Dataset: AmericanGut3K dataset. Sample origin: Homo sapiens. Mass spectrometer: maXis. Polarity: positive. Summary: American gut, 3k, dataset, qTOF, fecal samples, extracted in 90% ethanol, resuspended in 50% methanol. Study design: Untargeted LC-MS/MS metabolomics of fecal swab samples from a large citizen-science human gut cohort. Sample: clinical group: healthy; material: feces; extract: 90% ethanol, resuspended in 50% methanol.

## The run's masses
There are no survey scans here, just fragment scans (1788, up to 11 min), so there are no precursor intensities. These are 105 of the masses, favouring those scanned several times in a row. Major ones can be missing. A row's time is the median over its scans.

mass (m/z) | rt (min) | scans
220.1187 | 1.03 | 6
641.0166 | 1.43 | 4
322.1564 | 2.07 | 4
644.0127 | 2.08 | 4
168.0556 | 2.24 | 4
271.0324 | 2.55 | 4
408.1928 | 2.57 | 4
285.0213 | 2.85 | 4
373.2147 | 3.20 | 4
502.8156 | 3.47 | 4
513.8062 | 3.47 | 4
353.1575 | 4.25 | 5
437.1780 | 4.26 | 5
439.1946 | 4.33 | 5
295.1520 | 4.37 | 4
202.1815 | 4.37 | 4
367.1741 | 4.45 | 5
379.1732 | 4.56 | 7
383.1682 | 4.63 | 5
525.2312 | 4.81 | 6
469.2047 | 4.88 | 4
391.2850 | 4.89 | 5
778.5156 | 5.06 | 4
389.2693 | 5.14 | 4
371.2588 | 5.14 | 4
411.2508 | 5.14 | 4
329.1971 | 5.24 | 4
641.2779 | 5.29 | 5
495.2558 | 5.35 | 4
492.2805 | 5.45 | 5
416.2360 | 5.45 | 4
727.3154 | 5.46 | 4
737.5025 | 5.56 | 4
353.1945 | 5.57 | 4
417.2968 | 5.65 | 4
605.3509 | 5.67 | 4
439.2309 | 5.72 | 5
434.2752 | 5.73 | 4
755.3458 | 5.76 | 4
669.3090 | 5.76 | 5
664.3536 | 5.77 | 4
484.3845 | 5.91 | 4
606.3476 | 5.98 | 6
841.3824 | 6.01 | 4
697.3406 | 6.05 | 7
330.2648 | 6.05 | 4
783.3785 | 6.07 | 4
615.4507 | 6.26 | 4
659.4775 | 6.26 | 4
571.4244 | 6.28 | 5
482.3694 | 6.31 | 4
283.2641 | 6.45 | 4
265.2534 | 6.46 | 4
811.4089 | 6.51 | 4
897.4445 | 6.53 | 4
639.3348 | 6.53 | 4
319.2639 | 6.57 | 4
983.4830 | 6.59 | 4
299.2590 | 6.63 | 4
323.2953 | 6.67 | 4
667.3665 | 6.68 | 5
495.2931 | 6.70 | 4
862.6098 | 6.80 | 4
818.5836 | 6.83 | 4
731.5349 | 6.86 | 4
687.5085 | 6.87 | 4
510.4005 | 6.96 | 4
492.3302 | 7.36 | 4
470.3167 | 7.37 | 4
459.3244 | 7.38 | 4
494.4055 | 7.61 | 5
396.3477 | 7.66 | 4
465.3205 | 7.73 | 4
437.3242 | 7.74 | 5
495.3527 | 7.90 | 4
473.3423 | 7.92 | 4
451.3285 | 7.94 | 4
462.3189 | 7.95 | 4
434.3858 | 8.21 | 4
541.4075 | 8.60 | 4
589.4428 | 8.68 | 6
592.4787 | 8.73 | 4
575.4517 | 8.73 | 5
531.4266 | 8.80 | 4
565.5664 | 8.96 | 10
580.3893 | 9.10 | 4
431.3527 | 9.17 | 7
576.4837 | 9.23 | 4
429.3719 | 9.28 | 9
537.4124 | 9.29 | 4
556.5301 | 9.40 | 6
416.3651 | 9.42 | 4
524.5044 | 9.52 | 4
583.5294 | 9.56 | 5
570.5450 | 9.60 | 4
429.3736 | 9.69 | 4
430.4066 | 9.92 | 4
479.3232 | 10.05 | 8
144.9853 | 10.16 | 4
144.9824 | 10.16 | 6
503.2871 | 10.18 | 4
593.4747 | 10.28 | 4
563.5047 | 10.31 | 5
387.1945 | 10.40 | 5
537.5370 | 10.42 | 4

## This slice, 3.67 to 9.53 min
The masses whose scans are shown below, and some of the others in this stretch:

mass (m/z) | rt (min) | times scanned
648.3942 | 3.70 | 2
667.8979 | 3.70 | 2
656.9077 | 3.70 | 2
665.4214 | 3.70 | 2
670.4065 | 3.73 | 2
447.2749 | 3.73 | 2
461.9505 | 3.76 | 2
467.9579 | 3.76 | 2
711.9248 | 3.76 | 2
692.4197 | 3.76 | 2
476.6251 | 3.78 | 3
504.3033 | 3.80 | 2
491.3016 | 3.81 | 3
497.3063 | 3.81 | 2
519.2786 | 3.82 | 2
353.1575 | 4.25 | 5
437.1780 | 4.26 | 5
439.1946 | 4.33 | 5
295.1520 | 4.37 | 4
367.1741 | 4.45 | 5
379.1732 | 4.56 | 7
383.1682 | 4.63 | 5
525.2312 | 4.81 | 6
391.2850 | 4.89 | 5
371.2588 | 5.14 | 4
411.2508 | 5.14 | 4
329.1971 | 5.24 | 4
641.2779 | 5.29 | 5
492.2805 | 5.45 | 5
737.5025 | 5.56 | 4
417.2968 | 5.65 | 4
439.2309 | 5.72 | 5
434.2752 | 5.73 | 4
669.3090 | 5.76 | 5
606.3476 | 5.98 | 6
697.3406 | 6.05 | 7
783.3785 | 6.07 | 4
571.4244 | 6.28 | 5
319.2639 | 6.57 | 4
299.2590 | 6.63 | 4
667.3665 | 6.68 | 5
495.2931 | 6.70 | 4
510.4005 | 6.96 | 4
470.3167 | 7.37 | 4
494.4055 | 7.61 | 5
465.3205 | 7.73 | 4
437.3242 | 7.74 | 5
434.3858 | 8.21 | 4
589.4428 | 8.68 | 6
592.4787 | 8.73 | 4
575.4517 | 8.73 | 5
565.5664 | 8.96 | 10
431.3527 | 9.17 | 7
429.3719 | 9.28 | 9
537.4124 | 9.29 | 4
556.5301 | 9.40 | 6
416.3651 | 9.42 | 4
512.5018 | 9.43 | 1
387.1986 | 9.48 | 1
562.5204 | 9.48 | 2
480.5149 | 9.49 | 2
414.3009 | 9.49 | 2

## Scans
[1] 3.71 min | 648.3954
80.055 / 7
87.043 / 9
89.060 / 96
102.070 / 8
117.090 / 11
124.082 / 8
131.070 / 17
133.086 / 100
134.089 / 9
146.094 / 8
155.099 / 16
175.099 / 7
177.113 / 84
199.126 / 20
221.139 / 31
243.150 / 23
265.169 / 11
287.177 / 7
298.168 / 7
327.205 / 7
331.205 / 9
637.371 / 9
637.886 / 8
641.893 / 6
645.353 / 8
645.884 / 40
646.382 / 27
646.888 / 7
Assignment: Best ion formula, uncertain: C32H58NO12+. A better scan would help confirm this.
Peaks: 87.043 = C4H7O2+; 89.060 = C4H9O2+; 117.090 = C6H13O2+; 131.070 = C6H11O3+; 177.113 = C11H15NO+•; 221.139 = C10H21O5+; 287.177 = C22H23+; 331.205 = C24H27O+

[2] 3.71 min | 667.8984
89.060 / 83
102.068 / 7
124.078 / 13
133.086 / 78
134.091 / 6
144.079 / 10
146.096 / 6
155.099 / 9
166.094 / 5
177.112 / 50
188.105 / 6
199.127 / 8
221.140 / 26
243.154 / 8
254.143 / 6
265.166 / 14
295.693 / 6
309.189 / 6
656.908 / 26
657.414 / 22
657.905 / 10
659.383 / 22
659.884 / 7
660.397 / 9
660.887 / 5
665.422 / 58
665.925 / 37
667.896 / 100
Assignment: Low-mass fragments fit 146.096 C10H12N+, 89.060 C4H9O2+. Often a marker: 89.060 (polyethylene glycol unit); isomers are possible.

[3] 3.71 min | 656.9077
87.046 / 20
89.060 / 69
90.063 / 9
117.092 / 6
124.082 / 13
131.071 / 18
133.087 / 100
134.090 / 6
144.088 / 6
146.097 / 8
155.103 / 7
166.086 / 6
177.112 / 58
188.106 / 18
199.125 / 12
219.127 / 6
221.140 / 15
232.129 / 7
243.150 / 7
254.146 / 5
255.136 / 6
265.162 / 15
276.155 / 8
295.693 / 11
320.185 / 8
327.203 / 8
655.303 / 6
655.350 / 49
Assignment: Low-mass fragments fit 146.097 C10H12N+, 89.060 C4H9O2+. Often a marker: 89.060 (polyethylene glycol unit); isomers are possible.

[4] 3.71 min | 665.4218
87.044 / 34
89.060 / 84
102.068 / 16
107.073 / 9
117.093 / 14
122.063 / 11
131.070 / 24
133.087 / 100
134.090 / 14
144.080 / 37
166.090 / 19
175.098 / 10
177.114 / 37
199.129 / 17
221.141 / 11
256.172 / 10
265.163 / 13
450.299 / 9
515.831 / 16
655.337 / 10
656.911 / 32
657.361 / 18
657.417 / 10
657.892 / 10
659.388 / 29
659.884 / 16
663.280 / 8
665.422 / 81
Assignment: Best ion formula, uncertain: C32H66KO11+. A better scan would help confirm this.

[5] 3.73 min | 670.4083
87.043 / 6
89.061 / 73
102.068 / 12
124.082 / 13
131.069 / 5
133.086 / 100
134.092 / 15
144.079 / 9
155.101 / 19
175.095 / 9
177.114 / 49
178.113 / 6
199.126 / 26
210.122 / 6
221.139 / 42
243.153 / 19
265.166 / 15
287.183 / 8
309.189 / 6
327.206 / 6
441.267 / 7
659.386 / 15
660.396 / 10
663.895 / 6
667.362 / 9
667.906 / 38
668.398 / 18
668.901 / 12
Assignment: Low-mass fragments fit 89.061 C4H9O2+. Often a marker: 89.061 (polyethylene glycol unit); isomers are possible.

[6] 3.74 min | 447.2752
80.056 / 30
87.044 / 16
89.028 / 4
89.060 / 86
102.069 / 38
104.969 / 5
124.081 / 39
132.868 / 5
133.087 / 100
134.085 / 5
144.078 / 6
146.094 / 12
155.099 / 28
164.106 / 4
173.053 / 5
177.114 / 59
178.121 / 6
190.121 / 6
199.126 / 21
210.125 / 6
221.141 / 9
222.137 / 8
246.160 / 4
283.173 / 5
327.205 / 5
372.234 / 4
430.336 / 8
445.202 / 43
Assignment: Best ion formula, uncertain: C26H39O6+. This ion alone may not settle the call.

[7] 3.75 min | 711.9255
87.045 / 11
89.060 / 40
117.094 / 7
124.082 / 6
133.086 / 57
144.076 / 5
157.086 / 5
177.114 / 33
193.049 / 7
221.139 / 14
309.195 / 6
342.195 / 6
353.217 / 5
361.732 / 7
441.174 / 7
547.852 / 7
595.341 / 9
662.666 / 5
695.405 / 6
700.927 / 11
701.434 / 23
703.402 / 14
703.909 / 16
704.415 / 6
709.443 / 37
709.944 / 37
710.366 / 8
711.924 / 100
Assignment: Low-mass fragments fit 144.076 C5H10N3O2+, 89.060 C4H9O2+. Often a marker: 89.060 (polyethylene glycol unit); isomers are possible.

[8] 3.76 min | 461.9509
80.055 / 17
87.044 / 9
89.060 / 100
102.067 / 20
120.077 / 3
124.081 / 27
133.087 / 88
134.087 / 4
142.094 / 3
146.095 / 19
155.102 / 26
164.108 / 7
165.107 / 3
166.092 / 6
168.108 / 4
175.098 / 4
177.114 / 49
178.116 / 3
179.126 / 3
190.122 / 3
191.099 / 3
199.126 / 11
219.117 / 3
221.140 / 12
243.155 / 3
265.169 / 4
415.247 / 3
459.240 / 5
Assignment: Low-mass fragments fit 164.108 C10H14NO+, 89.060 C4H9O2+, 87.044 C4H7O2+. Often a marker: 89.060 (polyethylene glycol unit); isomers are possible.

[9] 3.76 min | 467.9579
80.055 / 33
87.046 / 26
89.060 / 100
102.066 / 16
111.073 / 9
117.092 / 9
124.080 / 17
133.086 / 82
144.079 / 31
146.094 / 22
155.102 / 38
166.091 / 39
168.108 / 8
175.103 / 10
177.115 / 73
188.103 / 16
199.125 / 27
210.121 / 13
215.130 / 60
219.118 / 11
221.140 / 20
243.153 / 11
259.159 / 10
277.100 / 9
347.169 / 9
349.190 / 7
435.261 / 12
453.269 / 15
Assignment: Low-mass fragments fit 117.092 C6H13O2+, 89.060 C4H9O2+. Often a marker: 89.060 (polyethylene glycol unit); isomers are possible.

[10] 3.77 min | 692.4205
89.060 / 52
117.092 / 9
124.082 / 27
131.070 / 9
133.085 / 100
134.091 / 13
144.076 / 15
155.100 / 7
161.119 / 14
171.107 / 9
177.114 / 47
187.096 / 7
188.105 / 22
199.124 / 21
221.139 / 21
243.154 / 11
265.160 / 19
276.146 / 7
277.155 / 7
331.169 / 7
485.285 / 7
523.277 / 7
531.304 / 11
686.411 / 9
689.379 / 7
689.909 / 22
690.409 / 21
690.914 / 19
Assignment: Best ion formula, uncertain: C34H62NO13+. A better scan would help confirm this.
Peaks: 89.060 = C4H9O2+; 131.070 = C6H11O3+; 161.119 = C11H15N+•; 177.114 = C11H15NO+•; 187.096 = C9H15O4+; 221.139 = C10H21O5+; 331.169 = C23H23O2+; 523.277 = C24H43O12+ (C10H19NO lost); 531.304 = C26H45NO10+•

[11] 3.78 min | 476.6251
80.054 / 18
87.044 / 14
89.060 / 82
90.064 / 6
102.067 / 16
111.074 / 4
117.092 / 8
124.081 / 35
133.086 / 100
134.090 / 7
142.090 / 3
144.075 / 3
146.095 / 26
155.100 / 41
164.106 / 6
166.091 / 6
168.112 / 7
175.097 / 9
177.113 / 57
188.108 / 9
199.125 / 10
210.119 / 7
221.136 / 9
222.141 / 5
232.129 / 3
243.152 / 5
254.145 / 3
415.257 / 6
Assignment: Low-mass fragments fit 146.095 C10H12N+, 89.060 C4H9O2+, 87.044 C4H7O2+. Often a marker: 89.060 (polyethylene glycol unit); isomers are possible.

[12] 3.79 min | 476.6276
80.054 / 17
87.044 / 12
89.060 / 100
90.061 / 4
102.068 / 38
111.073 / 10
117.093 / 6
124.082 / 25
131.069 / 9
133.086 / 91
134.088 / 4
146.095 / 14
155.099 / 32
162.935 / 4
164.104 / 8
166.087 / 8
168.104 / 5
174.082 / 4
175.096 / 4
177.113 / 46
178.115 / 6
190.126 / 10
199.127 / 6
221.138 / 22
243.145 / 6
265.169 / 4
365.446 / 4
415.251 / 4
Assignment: Low-mass fragments fit 146.095 C10H12N+, 89.060 C4H9O2+, 87.044 C4H7O2+. Often a marker: 89.060 (polyethylene glycol unit); isomers are possible.

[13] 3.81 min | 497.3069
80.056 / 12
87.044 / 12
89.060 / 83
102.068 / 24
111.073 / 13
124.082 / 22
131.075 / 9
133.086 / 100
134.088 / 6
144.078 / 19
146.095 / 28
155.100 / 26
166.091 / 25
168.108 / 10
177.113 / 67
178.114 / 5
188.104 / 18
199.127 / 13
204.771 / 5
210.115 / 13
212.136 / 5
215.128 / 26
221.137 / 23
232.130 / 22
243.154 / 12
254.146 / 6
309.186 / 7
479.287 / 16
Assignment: Low-mass fragments fit 89.060 C4H9O2+, 87.044 C4H7O2+. Often a marker: 89.060 (polyethylene glycol unit); isomers are possible.

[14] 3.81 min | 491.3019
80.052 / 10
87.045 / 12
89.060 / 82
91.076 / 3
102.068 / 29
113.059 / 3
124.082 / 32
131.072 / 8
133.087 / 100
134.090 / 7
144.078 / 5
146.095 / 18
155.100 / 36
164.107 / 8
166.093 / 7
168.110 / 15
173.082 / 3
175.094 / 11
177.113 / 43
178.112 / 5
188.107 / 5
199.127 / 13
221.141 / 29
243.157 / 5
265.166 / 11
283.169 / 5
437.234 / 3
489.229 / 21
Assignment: Best ion formula, uncertain: C28H43O7+. A better scan would help confirm this.

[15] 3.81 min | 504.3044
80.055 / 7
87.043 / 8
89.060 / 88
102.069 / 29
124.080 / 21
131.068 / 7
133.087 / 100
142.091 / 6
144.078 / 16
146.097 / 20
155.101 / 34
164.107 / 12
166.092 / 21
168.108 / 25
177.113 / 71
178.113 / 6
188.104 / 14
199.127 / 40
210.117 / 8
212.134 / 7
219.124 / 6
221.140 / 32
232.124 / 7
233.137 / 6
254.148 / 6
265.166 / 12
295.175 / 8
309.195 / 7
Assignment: Best ion formula, uncertain: C21H46NO12+. A better scan would help confirm this.

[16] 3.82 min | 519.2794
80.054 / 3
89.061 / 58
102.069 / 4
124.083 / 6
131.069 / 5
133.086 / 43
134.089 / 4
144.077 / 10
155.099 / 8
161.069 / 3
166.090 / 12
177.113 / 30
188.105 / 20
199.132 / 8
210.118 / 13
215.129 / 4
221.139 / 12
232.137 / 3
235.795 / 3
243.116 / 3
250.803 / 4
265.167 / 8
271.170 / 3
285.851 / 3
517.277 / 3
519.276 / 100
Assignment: Best ion formula, uncertain: C25H43O11+. A better scan would help confirm this.

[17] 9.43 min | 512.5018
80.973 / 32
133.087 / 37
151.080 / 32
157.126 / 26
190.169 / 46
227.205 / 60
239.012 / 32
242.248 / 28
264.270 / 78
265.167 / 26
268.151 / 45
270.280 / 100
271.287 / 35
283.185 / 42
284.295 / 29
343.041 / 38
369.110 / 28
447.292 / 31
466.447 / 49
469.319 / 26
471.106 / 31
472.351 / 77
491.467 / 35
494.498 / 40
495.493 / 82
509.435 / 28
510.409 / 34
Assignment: A weak lead: Cer 32:0;O2, C32H65NO3, [M+H]+.

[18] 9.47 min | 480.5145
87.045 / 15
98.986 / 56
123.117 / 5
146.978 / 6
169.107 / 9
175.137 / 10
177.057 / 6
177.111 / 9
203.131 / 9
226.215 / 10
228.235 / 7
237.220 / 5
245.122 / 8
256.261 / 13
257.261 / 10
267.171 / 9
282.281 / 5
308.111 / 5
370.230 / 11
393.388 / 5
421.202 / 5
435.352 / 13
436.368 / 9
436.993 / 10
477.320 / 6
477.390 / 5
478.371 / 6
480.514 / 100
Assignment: Best ion formula, uncertain: C32H66NO+. A better scan would help confirm this.

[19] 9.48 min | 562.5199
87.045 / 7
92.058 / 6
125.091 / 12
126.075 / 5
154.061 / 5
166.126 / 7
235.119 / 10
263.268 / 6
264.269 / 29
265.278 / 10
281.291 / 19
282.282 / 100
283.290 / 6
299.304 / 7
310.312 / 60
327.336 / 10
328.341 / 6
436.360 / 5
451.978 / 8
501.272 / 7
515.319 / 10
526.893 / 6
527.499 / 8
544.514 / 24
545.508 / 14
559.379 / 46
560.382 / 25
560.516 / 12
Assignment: Composition C36H68NO3+; not identified further. A better scan would help confirm this. Much of the strong signal is not assigned to this ion.

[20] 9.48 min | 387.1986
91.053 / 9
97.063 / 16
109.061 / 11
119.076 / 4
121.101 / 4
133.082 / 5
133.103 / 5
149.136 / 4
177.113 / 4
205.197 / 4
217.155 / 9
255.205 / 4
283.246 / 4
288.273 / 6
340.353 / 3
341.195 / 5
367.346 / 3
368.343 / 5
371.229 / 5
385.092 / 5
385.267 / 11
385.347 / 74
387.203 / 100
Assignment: Low-mass fragments fit 121.101 C9H13+, 91.053 C7H7+.

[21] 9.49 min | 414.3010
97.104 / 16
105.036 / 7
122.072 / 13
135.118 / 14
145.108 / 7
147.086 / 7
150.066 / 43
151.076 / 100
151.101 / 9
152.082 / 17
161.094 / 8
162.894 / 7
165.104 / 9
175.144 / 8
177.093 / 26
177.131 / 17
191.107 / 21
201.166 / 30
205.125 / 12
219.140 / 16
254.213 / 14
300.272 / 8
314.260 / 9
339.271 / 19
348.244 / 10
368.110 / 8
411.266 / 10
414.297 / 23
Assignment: Composition C26H40NO3+; not identified further. A better scan would help confirm this.

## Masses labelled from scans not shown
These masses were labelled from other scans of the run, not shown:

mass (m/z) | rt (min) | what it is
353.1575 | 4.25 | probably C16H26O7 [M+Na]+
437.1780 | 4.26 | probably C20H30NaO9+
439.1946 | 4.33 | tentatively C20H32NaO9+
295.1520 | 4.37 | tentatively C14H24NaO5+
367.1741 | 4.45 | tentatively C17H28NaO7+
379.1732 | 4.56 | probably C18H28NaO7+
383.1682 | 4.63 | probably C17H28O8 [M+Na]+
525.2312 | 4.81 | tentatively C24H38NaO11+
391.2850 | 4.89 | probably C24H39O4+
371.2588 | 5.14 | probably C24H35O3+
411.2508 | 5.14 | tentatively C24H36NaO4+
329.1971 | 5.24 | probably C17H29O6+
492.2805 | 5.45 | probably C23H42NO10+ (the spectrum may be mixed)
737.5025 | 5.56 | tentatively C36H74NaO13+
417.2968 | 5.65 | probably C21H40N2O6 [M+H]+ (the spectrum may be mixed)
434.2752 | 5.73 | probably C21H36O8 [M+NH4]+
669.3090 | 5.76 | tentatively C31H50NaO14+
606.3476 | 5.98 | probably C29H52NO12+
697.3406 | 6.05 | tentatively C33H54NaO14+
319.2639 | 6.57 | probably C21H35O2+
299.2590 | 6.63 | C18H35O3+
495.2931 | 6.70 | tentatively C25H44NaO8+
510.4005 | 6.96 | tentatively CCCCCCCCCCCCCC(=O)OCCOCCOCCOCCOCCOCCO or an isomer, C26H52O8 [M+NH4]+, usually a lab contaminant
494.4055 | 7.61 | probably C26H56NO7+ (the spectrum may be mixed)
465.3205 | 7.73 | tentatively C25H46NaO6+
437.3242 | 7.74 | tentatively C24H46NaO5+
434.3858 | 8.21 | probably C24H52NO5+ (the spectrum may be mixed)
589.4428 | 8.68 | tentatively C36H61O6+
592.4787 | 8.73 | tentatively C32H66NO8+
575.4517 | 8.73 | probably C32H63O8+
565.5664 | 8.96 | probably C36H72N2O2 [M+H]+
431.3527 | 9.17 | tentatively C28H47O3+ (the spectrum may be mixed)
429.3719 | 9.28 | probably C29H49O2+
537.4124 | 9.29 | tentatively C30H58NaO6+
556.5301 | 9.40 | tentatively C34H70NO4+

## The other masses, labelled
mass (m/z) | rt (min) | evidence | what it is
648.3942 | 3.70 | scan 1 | tentatively C32H58NO12+, in a PEG-type series, so probably a contaminant
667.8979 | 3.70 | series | probably a PEG-type polymer or detergent, one of a series with steps of C2H4O
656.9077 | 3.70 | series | probably a PEG-type polymer or detergent, one of a series with steps of C2H4O
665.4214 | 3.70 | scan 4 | tentatively C32H66KO11+
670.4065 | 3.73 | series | probably a PEG-type polymer or detergent, one of a series with steps of C2H4O
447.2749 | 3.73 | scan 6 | tentatively C26H39O6+, in a PEG-type series, so probably a contaminant
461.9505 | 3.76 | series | probably a PEG-type polymer or detergent, one of a series with steps of C2H4O
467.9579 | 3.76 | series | probably a PEG-type polymer or detergent, one of a series with steps of C2H4O
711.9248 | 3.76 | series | probably a PEG-type polymer or detergent, one of a series with steps of C2H4O
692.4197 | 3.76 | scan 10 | tentatively C34H62NO13+, in a PEG-type series, so probably a contaminant
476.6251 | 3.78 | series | probably a PEG-type polymer or detergent, one of a series with steps of C2H4O
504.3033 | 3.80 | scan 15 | tentatively C21H46NO12+, in a PEG-type series, so probably a contaminant
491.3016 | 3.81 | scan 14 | tentatively C28H43O7+, in a PEG-type series, so probably a contaminant
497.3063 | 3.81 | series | probably a PEG-type polymer or detergent, one of a series with steps of C2H4O
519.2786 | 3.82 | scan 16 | tentatively C25H43O11+
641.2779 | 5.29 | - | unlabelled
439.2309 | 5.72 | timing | probably [M+Na]+ of the molecule that gives 434.2752 (C21H36O8)
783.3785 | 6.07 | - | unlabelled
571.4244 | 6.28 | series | probably a PEG-type polymer or detergent, one of a series with steps of C2H4O
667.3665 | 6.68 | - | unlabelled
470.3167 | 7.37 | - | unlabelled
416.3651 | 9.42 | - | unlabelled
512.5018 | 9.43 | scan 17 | tentatively Cer 32:0;O2, C32H65NO3 [M+H]+
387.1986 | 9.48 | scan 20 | unlabelled
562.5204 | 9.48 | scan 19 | probably C36H68NO3+ (the spectrum may be mixed)
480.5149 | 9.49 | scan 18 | tentatively C32H66NO+
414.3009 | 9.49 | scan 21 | probably C26H40NO3+

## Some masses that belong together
- At 5.73 min, 2 masses probably come from one molecule, C21H36O8: 434.2752 [M+NH4]+ and 439.2309 [M+Na]+.